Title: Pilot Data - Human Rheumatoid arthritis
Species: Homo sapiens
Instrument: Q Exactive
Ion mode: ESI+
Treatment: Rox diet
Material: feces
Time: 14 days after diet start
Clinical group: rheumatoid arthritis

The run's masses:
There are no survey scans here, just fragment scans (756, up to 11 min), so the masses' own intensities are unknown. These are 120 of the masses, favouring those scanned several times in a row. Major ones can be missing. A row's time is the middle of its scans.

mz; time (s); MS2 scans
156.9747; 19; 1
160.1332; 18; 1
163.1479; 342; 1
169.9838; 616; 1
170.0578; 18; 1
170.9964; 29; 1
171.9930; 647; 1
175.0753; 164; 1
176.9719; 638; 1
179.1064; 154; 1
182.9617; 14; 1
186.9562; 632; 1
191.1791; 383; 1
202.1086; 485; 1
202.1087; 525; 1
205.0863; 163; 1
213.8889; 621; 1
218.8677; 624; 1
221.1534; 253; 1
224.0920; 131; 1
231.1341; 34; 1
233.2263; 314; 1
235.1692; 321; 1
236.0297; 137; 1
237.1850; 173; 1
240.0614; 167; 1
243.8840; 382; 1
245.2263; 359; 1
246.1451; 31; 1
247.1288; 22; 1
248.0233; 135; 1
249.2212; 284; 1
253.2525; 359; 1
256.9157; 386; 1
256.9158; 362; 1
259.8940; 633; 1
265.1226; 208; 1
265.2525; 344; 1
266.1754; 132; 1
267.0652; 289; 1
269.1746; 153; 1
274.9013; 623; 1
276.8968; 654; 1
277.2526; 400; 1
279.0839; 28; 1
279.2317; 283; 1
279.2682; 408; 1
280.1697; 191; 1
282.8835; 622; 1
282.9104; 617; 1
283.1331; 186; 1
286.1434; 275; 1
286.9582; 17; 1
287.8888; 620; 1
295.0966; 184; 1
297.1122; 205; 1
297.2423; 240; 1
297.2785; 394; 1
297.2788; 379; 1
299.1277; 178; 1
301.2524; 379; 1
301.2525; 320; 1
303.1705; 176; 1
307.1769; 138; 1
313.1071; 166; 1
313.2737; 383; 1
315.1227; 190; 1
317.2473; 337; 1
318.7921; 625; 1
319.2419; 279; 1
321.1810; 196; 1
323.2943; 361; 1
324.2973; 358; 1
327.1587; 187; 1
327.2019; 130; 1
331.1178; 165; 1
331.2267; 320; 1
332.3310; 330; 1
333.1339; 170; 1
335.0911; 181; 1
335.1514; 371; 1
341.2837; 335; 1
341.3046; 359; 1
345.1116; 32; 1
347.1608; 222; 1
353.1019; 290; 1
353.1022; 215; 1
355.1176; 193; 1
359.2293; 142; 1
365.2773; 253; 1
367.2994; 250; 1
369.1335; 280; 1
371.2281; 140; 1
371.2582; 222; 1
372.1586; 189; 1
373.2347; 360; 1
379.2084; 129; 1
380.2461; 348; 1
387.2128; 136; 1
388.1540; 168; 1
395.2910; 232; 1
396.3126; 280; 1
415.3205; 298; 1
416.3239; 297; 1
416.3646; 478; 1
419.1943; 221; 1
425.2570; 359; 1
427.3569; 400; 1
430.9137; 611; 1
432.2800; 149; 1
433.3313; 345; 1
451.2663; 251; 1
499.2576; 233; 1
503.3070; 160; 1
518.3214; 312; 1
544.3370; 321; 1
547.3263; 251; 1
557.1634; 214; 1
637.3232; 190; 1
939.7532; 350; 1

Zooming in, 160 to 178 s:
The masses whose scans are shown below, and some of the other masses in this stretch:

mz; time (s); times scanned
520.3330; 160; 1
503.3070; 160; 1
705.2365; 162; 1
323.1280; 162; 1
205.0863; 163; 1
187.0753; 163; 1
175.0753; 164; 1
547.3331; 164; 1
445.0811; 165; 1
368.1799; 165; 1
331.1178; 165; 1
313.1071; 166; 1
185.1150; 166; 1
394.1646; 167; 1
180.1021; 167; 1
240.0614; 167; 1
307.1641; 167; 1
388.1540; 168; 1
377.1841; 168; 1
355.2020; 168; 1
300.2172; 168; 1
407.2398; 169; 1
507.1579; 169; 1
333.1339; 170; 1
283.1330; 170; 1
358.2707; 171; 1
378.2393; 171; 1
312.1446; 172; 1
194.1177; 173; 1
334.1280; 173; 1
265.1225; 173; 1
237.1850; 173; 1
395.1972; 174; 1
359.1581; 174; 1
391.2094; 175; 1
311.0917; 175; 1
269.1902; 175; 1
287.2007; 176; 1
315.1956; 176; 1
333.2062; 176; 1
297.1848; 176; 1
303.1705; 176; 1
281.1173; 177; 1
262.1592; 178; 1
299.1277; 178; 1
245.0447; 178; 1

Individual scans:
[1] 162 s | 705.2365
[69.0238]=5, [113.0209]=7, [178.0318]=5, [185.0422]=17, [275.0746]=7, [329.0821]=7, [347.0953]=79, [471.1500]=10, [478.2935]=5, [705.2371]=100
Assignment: Tentatively COc1cc(C2OCC3C(c4ccc(OC5OC(COC6OC(CO)C(O)C(O)C6O)C(O)C(O)C5O)c(OC)c4)OCC23)ccc1O or a related isomer (C32H42O16, [M+Na]+). Estimated probability 0.52.
Peak formulas, by exact mass: 705.2371 = precursor; 471.1500 = C21H27O12+; 347.0953 = C12H20NaO10+; 329.0821 = C21H13O4+; 275.0746 = C9H16NaO8+; 185.0422 = C6H10NaO5+; 113.0209 = C3H6NaO3+
Possible structures for C32H42O16 [M+Na]+ (probability): COc1cc(C2OCC3C(c4ccc(OC5OC(COC6OC(CO)C(O)C(O)C6O)C(O)C(O)C5O)c(OC)c4)OCC23)ccc1O 14%; Matairesinol 4'-O-beta-gentiobioside, COc1cc(CC2COC(=O)C2Cc2ccc(OC3OC(COC4OC(CO)C(O)C(O)C4O)C(O)C(O)C3O)c(OC)c2)ccc1O 14%; something else 72%

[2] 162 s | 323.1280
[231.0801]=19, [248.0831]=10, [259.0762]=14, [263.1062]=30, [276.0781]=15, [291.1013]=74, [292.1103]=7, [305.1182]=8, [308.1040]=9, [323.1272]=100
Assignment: Composition C20H19O4+; not identified further. Estimated probability 1.00.
Peak formulas, by exact mass: 323.1272 = precursor; 308.1040 = C19H16O4+•; 305.1182 = C20H17O3+ (H2O lost); 291.1013 = C19H15O3+ (CH4O lost); 276.0781 = C18H12O3+•; 263.1062 = C18H15O2+ (C2H4O2 lost); 259.0762 = C18H11O2+; 248.0831 = C17H12O2+•; 231.0801 = C17H11O+ (C3H8O3 lost)

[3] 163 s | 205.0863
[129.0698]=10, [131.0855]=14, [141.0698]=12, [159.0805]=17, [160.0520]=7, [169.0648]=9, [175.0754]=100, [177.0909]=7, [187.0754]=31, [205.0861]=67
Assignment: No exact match. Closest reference: 1-[3-hydroxy-2-(2-hydroxypropan-2-yl)-2,3-dihydro-1-benzofuran-5-yl]ethanone, CC(=O)c1ccc2c(c1)C(O)C(C(C)(C)O)O2 ([M+H-H2O]+ 219.1016), shifted by -14.0157 (-CH2). Ion formula C12H13O3+. Treat the relationship as a lead only.
Peak formulas, by exact mass: 205.0861 = precursor; 187.0754 = C12H11O2+ (H2O lost); 175.0754 = C11H11O2+ (CH2O lost); 169.0648 = C12H9O+ (2 H2O lost); 159.0805 = C11H11O+ (CH2O2 lost); 141.0698 = C11H9+ (CH2O2 + H2O lost); 131.0855 = C10H11+ (C2H2O3 lost); 129.0698 = C10H9+ (C2H4O3 lost)

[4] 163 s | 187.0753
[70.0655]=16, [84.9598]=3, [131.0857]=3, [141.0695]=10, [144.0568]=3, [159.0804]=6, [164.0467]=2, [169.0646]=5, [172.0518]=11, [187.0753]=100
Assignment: Precursor loses H2O to 169.0646, CO to 159.0804, CH2O2 to 141.0695. Small ions: 141.0695 C11H9+, 131.0857 C10H11+, 70.0655 C4H8N+.

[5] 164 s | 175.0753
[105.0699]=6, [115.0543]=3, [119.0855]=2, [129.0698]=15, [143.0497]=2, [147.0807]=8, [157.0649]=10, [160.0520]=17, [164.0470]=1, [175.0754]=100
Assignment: Composition C11H11O2+; not identified further. A better scan would help confirm this. Estimated probability 0.98.
Peak formulas, by exact mass: 175.0754 = precursor; 160.0520 = C10H8O2+•; 157.0649 = C11H9O+ (H2O lost); 147.0807 = C10H11O+ (CO lost); 143.0497 = C10H7O+ (CH4O lost); 129.0698 = C10H9+ (CH2O2 lost); 119.0855 = C9H11+ (C2O2 lost); 115.0543 = C9H7+ (C2H4O2 lost); 105.0699 = C8H9+ (C3H2O2 lost)

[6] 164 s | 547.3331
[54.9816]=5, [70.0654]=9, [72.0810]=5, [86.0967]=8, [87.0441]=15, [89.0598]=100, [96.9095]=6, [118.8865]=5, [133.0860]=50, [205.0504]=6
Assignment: [M+H]+ of C24H50O13, probably dodecaethylene glycol, OCCOCCOCCOCCOCCOCCOCCOCCOCCOCCOCCOCCO. Estimated probability 0.81. Class: Organooxygen compounds.
Peak formulas, by exact mass: 205.0504 = C11H9O4+; 133.0860 = C6H13O3+ (*CCOCCOCCO); 89.0598 = C4H9O2+ (*CCOCCO); 87.0441 = C4H7O2+
Possible structures for C24H50O13 [M+H]+ (probability): dodecaethylene glycol, OCCOCCOCCOCCOCCOCCOCCOCCOCCOCCOCCOCCO 81%; something else 19%

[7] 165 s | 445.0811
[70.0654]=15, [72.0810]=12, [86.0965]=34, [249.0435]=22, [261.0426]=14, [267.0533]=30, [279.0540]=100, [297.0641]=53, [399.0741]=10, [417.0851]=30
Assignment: Small ions: 86.0965 C5H12N+, 72.0810 C4H10N+, 70.0654 C4H8N+.

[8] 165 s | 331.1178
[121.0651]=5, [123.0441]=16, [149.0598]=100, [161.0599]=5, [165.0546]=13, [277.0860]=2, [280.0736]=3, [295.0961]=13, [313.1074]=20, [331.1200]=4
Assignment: C18H19O6+; most likely C18H18O6 as [M+H]+. No structure assigned. Estimated probability 0.99. Class: Furanoid lignans.
Peak formulas, by exact mass: 331.1200 = precursor; 313.1074 = C18H17O5+ (H2O lost); 295.0961 = C18H15O4+ (2 H2O lost); 165.0546 = C9H9O3+; 161.0599 = C10H9O2+; 149.0598 = C9H9O2+; 123.0441 = C7H7O2+; 121.0651 = C8H9O+
Possible structures for C18H18O6 [M+H]+ (probability): 3,4-bis[(3,4-dihydroxyphenyl)methyl]oxolan-2-one, O=C1OCC(Cc2ccc(O)c(O)c2)C1Cc1ccc(O)c(O)c1 13%; O=C1OCC(Cc2cc(O)cc(O)c2)C1Cc1cc(O)cc(O)c1 (in silico) 6%; something else 81%

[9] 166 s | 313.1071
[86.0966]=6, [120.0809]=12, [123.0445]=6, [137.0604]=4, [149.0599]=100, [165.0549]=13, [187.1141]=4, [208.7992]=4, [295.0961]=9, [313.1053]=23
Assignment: Elutes with scan 8, and the two masses fit one molecule, C18H18O6, as [M+H]+ there and [M+H-H2O]+ here. Going by this scan only: Tentative formulas, best first: C10H21N2O7S+ 0.43. Small ions: 123.0445 C7H7O2+, 120.0809 C8H10N+, 86.0966 C5H12N+.

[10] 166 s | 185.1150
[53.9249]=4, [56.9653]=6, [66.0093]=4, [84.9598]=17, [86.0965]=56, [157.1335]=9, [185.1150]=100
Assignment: Unassigned.

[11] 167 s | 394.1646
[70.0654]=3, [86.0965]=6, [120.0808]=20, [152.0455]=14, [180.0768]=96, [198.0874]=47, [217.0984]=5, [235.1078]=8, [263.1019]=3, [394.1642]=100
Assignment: Tentative formulas, best first: C15H28N3O7S+ 0.15. Small ions: 152.0455 C6H6N3O2+, 120.0808 C8H10N+, 86.0965 C5H12N+.

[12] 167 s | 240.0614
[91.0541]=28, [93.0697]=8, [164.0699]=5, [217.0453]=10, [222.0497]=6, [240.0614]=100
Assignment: Small ions: 93.0697 C7H9+, 91.0541 C7H7+.

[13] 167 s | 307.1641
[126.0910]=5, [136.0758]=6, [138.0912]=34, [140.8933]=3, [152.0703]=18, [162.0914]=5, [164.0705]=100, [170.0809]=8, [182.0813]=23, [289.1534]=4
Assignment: Composition C16H23N2O4+; not identified further. Estimated probability 0.99.
Peak formulas, by exact mass: 182.0813 = C9H12NO3+; 170.0809 = C8H12NO3+; 164.0705 = C9H10NO2+; 162.0914 = C10H12NO+; 152.0703 = C8H10NO2+; 138.0912 = C8H12NO+; 136.0758 = C8H10NO+; 126.0910 = C7H12NO+

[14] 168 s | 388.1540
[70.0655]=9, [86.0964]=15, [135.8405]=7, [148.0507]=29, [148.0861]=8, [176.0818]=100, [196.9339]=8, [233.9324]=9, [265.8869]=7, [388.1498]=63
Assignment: Small ions: 86.0964 C5H12N+, 70.0655 C4H8N+.

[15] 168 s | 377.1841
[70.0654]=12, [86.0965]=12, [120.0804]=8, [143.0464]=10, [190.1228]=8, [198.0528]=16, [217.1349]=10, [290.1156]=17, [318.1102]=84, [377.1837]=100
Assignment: Composition C21H26N2NaO3+; not identified further. Another ion of the same compound would help confirm this. Estimated probability 0.92.
Peak formulas, by exact mass: 377.1837 = precursor; 318.1102 = C18H17NNaO3+ (C3H9N lost); 290.1156 = C17H17NNaO2+ (C4H9NO lost); 198.0528 = C10H9NNaO2+; 190.1228 = C12H16NO+; 143.0464 = C8H8NaO+; 120.0804 = C8H10N+; 86.0965 = C5H12N+; 70.0654 = C4H8N+

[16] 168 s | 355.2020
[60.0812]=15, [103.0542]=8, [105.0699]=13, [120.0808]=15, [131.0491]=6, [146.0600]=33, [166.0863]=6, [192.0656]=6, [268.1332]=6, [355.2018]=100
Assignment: Composition C21H27N2O3+; not identified further. Estimated probability 0.94. Class: Carboxylic acids and derivatives.
Peak formulas, by exact mass: 355.2018 = precursor; 268.1332 = C17H18NO2+ (C4H9NO lost); 192.0656 = C10H10NO3+; 166.0863 = C9H12NO2+; 146.0600 = C9H8NO+; 131.0491 = C9H7O+; 120.0808 = C8H10N+; 105.0699 = C8H9+; 103.0542 = C8H7+; 60.0812 = C3H10N+

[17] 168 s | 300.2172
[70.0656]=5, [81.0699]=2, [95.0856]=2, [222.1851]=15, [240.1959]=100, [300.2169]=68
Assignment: Composition C16H30NO4+; not identified further. Estimated probability 1.00.
Peak formulas, by exact mass: 300.2169 = precursor; 240.1959 = C14H26NO2+ (C2H4O2 lost); 222.1851 = C14H24NO+ (C2H6O3 lost); 70.0656 = C4H8N+

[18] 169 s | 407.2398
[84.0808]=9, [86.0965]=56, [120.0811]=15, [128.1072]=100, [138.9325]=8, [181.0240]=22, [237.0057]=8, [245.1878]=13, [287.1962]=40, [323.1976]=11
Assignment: Tentative formulas, best first: C18H35N2O8+ 0.09. Precursor loses C6H10O5 to 245.1878. Small ions: 128.1072 C7H14NO+, 120.0811 C8H10N+, 86.0965 C5H12N+, 84.0808 C5H10N+.

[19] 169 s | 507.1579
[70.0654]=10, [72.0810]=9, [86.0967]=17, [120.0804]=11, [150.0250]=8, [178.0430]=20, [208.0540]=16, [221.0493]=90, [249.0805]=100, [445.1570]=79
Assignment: Small ions: 120.0804 C8H10N+, 86.0967 C5H12N+, 72.0810 C4H10N+, 70.0654 C4H8N+.

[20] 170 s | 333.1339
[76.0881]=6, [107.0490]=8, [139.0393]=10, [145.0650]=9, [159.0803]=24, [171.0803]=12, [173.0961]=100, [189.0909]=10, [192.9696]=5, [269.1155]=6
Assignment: Tentative composition C18H21O6+. Estimated probability 0.68.
Peak formulas, by exact mass: 189.0909 = C12H13O2+; 173.0961 = C12H13O+; 171.0803 = C12H11O+; 159.0803 = C11H11O+; 145.0650 = C10H9O+; 139.0393 = C7H7O3+; 107.0490 = C7H7O+

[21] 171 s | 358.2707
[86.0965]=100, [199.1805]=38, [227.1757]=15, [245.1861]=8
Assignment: C18H36N3O4+; most likely C18H35N3O4 as [M+H]+. No structure assigned. Estimated probability 0.99.
Peak formulas, by exact mass: 245.1861 = C12H25N2O3+; 227.1757 = C12H23N2O2+; 199.1805 = C11H23N2O+; 86.0965 = C5H12N+
Possible structures for C18H35N3O4 [M+H]+ (probability): Leu-leu-leu, CC(C)CC(N)C(=O)NC(CC(C)C)C(=O)NC(CC(C)C)C(=O)O 15%; Ile-Ile-Ile, CCC(C)C(N)C(=O)NC(C(=O)NC(C(=O)O)C(C)CC)C(C)CC 4%; something else 81%

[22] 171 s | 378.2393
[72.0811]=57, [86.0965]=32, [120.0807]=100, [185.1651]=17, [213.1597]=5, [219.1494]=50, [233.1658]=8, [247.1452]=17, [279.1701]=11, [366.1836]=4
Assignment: Tentatively Phe-Leu-Val, CC(C)CC(NC(=O)C(N)Cc1ccccc1)C(=O)NC(C(=O)O)C(C)C or a related isomer (C20H31N3O4, [M+H]+). Estimated probability 0.53. Class: Polypeptides.
Peak formulas, by exact mass: 279.1701 = C15H23N2O3+ (C5H9NO lost); 233.1658 = C14H21N2O+; 219.1494 = C13H19N2O+; 213.1597 = C11H21N2O2+; 185.1651 = C10H21N2O+; 120.0807 = C8H10N+; 86.0965 = C5H12N+; 72.0811 = C4H10N+

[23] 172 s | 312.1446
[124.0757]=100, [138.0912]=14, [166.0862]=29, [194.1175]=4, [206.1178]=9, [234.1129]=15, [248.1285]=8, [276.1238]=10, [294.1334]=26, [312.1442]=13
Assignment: Composition C15H22NO6+; not identified further. Estimated probability 0.99.
Peak formulas, by exact mass: 312.1442 = precursor; 294.1334 = C15H20NO5+ (H2O lost); 276.1238 = C15H18NO4+ (2 H2O lost); 248.1285 = C14H18NO3+ (CH2O2 + H2O lost); 234.1129 = C13H16NO3+ (C2H6O3 lost); 206.1178 = C12H16NO2+; 166.0862 = C9H12NO2+; 138.0912 = C8H12NO+; 124.0757 = C7H10NO+

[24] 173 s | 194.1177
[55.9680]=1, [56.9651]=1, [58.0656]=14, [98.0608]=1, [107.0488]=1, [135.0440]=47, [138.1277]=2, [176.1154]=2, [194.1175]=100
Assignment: [M]+ of C11H16NO2; best candidate, uncertain: (4-carboxyphenyl)methyl-trimethylazanium, C[N+](C)(C)Cc1ccc(C(=O)O)cc1. Estimated probability 0.58.
Peak formulas, by exact mass: 194.1175 = precursor; 138.1277 = C9H16N+ (C2O2 lost); 135.0440 = C8H7O2+ (C3H9N lost); 58.0656 = C3H8N+
Possible structures for C11H16NO2 [M]+ (probability): (4-carboxyphenyl)methyl-trimethylazanium, C[N+](C)(C)Cc1ccc(C(=O)O)cc1 58%; (3-carboxyphenyl)methyl-trimethylazanium, C[N+](C)(C)Cc1cccc(C(=O)O)c1 6%; something else 36%

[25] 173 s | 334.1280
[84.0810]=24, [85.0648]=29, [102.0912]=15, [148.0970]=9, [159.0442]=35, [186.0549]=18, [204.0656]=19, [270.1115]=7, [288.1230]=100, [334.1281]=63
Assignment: Formula only (level 4): C17H19NO6, [M+H]+.
Peak formulas, by exact mass: 334.1281 = precursor; 288.1230 = C16H18NO4+ (CH2O2 lost); 204.0656 = C11H10NO3+; 186.0549 = C11H8NO2+; 159.0442 = C10H7O2+; 148.0970 = C6H14NO3+; 102.0912 = C5H12NO+; 85.0648 = C5H9O+; 84.0810 = C5H10N+

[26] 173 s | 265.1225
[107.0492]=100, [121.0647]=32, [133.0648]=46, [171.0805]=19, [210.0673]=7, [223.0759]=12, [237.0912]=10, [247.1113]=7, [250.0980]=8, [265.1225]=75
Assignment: Composition C18H17O2+; not identified further. Estimated probability 1.00.
Peak formulas, by exact mass: 265.1225 = precursor; 247.1113 = C18H15O+ (H2O lost); 237.0912 = C16H13O2+ (C2H4 lost); 223.0759 = C15H11O2+ (C3H6 lost); 171.0805 = C12H11O+ (C6H6O lost); 133.0648 = C9H9O+; 121.0647 = C8H9O+; 107.0492 = C7H7O+
Possible structures (probability): 5,6,11,12-tetrahydrochrysene-2,8-diol, Oc1ccc2c(c1)CCC1=C2CCc2cc(O)ccc21 as [M+H]+ 6%; 3'-methyl-2,2'-spirobi[1,3-dihydroindene]-1',5,5'-triol, CC1c2cc(O)ccc2C(O)C12Cc1ccc(O)cc1C2 as [M+H-H2O]+ 4%; something else 90%

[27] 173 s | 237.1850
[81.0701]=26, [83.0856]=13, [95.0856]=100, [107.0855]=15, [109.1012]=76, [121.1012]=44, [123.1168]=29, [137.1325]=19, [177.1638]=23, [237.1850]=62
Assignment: Composition C15H25O2+; not identified further. Estimated probability 1.00.
Peak formulas, by exact mass: 237.1850 = precursor; 177.1638 = C13H21+ (C2H4O2 lost); 137.1325 = C10H17+; 123.1168 = C9H15+; 121.1012 = C9H13+; 109.1012 = C8H13+; 107.0855 = C8H11+; 95.0856 = C7H11+; 83.0856 = C6H11+; 81.0701 = C6H9+

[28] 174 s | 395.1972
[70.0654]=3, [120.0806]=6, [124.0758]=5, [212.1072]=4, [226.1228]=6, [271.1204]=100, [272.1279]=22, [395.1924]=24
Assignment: Tentative composition C23H27N2O4+. Estimated probability 0.81.
Peak formulas, by exact mass: 395.1924 = precursor; 272.1279 = C16H18NO3+; 271.1204 = C16H17NO3+•; 226.1228 = C15H16NO+; 124.0758 = C7H10NO+; 120.0806 = C8H10N+

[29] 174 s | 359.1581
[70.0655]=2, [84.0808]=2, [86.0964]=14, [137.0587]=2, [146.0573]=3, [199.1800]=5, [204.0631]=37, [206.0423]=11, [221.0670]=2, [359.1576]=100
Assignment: C17H24N2NaO5+; most likely C17H24N2O5 as [M+Na]+. No structure assigned. A better scan would help confirm this. Estimated probability 0.72.
Peak formulas, by exact mass: 359.1576 = precursor; 206.0423 = C8H9NNaO4+; 204.0631 = C9H11NNaO3+; 146.0573 = C7H9NNaO+; 86.0964 = C5H12N+; 84.0808 = C5H10N+; 70.0655 = C4H8N+

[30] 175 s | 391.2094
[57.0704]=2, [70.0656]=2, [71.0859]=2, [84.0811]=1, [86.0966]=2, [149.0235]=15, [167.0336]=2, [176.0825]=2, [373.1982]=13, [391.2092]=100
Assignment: Precursor loses H2O to 373.1982. Small ions: 86.0966 C5H12N+, 84.0811 C5H10N+, 71.0859 C5H11+, 70.0656 C4H8N+, 57.0704 C4H9+.

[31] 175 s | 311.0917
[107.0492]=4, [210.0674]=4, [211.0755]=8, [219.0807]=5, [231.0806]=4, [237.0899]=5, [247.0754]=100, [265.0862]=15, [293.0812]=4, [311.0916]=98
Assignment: C18H15O5+; most likely C18H14O5 as [M+H]+. No structure assigned. Estimated probability 0.97.
Peak formulas, by exact mass: 311.0916 = precursor; 265.0862 = C17H13O3+ (CH2O2 lost); 247.0754 = C17H11O2+ (CH2O2 + H2O lost); 219.0807 = C16H11O+ (C2H4O4 lost); 211.0755 = C14H11O2+; 107.0492 = C7H7O+

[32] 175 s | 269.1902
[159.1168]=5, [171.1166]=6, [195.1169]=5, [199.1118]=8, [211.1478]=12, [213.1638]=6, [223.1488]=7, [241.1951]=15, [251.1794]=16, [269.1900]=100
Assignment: Composition C19H25O+; not identified further. Estimated probability 1.00.
Peak formulas, by exact mass: 269.1900 = precursor; 251.1794 = C19H23+ (H2O lost); 241.1951 = C18H25+ (CO lost); 223.1488 = C17H19+ (C2H6O lost); 213.1638 = C16H21+ (C3H4O lost); 211.1478 = C16H19+ (C3H6O lost); 199.1118 = C14H15O+ (C5H10 lost); 195.1169 = C15H15+ (C4H10O lost); 171.1166 = C13H15+ (C6H10O lost); 159.1168 = C12H15+

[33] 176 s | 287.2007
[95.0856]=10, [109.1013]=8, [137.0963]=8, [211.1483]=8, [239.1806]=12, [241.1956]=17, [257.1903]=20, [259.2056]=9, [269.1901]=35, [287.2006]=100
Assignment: Composition C19H27O2+; not identified further. Estimated probability 1.00.
Peak formulas, by exact mass: 287.2006 = precursor; 269.1901 = C19H25O+ (H2O lost); 259.2056 = C18H27O+ (CO lost); 257.1903 = C18H25O+ (CH2O lost); 241.1956 = C18H25+ (CH2O2 lost); 239.1806 = C18H23+ (CH4O2 lost); 211.1483 = C16H19+ (C3H8O2 lost); 137.0963 = C9H13O+; 109.1013 = C8H13+; 95.0856 = C7H11+

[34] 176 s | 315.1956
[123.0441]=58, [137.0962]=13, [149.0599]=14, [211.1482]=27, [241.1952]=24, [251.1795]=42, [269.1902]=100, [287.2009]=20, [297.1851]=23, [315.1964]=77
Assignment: Composition C20H27O3+; not identified further. Estimated probability 1.00. Class: Prenol lipids.
Peak formulas, by exact mass: 315.1964 = precursor; 297.1851 = C20H25O2+ (H2O lost); 287.2009 = C19H27O2+ (CO lost); 269.1902 = C19H25O+ (CH2O2 lost); 251.1795 = C19H23+ (CH2O2 + H2O lost); 241.1952 = C18H25+ (C2H2O3 lost); 211.1482 = C16H19+; 149.0599 = C9H9O2+; 137.0962 = C9H13O+; 123.0441 = C7H7O2+

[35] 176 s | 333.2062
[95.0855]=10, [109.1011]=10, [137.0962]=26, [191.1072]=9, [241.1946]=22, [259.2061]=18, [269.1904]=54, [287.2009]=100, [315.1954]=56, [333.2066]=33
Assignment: Composition C20H29O4+; not identified further. Estimated probability 1.00.
Peak formulas, by exact mass: 333.2066 = precursor; 315.1954 = C20H27O3+ (H2O lost); 287.2009 = C19H27O2+ (CH2O2 lost); 269.1904 = C19H25O+ (CH2O2 + H2O lost); 259.2061 = C18H27O+ (C2H2O3 lost); 241.1946 = C18H25+ (C2H4O4 lost); 191.1072 = C12H15O2+; 137.0962 = C9H13O+; 109.1011 = C8H13+; 95.0855 = C7H11+

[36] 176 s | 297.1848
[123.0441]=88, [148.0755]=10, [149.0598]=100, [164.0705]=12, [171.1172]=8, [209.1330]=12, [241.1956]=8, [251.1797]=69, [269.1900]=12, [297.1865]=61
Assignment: Composition C20H25O2+; not identified further. Estimated probability 0.99.
Peak formulas, by exact mass: 297.1865 = precursor; 269.1900 = C19H25O+ (CO lost); 251.1797 = C19H23+ (CH2O2 lost); 241.1956 = C18H25+ (C2O2 lost); 209.1330 = C16H17+ (C4H8O2 lost); 171.1172 = C13H15+; 149.0598 = C9H9O2+; 123.0441 = C7H7O2+

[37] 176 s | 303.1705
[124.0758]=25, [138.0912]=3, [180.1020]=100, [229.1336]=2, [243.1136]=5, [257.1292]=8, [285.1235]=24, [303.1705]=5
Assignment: Tentative composition C17H23N2O3+. Estimated probability 0.75.
Peak formulas, by exact mass: 303.1705 = precursor; 257.1292 = C15H17N2O2+ (C2H6O lost); 243.1136 = C14H15N2O2+ (C3H8O lost); 180.1020 = C10H14NO2+; 124.0758 = C7H10NO+

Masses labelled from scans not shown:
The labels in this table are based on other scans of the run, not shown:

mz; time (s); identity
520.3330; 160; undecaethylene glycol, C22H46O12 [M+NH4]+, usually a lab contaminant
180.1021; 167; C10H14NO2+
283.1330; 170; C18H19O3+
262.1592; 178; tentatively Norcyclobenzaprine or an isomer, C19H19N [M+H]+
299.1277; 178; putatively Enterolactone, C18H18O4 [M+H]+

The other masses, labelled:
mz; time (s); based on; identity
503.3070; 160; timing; probably [M+H]+ of the molecule that gives 520.3330 (undecaethylene glycol), usually a lab contaminant
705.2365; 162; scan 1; tentatively COc1cc(C2OCC3C(c4ccc(OC5OC(COC6OC(CO)C(O)C(O)C6O)C(O)C(O)C5O)c(OC)c4)OCC23)ccc1O or an isomer, C32H42O16 [M+Na]+
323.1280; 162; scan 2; C20H19O4+
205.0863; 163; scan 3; C12H13O3+
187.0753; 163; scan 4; no label
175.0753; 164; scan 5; probably C11H11O2+
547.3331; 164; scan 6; likely dodecaethylene glycol, C24H50O13 [M+H]+, usually a lab contaminant
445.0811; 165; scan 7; no label
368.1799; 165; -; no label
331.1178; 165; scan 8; probably C18H18O6 [M+H]+
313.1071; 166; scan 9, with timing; probably [M+H-H2O]+ of the molecule that gives 331.1178 (C18H18O6)
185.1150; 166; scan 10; no label
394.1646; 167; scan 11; no label
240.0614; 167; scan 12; no label
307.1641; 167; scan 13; C16H23N2O4+
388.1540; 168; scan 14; no label
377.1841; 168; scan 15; probably C21H26N2NaO3+
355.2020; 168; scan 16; C21H27N2O3+
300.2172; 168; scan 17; C16H30NO4+
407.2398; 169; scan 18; no label
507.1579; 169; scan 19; no label
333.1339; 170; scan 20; tentatively C18H21O6+
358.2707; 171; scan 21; probably C18H35N3O4 [M+H]+
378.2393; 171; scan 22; tentatively Phe-Leu-Val or an isomer, C20H31N3O4 [M+H]+
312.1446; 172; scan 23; C15H22NO6+
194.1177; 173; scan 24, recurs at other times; tentatively (4-carboxyphenyl)methyl-trimethylazanium, C11H16NO2 [M]+, usually a lab contaminant (perhaps background, or a peak's tail)
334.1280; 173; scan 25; probably C17H19NO6 [M+H]+
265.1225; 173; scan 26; C18H17O2+
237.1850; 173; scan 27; C15H25O2+
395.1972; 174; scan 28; tentatively C23H27N2O4+
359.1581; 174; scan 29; probably C17H24N2O5 [M+Na]+
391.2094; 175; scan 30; no label
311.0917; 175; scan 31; probably C18H14O5 [M+H]+
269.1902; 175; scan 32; C19H25O+
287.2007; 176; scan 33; C19H27O2+
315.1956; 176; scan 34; C20H27O3+
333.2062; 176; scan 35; C20H29O4+
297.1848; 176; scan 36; C20H25O2+
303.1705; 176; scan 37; tentatively C17H23N2O3+
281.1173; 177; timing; probably [M+H-H2O]+ of the molecule that gives 299.1277 (putatively Enterolactone)
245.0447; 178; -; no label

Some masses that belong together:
- At 160 s, 2 masses probably come from one molecule, undecaethylene glycol (C22H46O12), usually a lab contaminant: 520.3330 [M+NH4]+ and 503.3070 [M+H]+.
- At 165 s, 2 masses probably come from one molecule, C18H18O6: 331.1178 [M+H]+ and 313.1071 [M+H-H2O]+.
- At 178 s, 2 masses probably come from one molecule, putatively Enterolactone (C18H18O4): 299.1277 [M+H]+ and 281.1173 [M+H-H2O]+.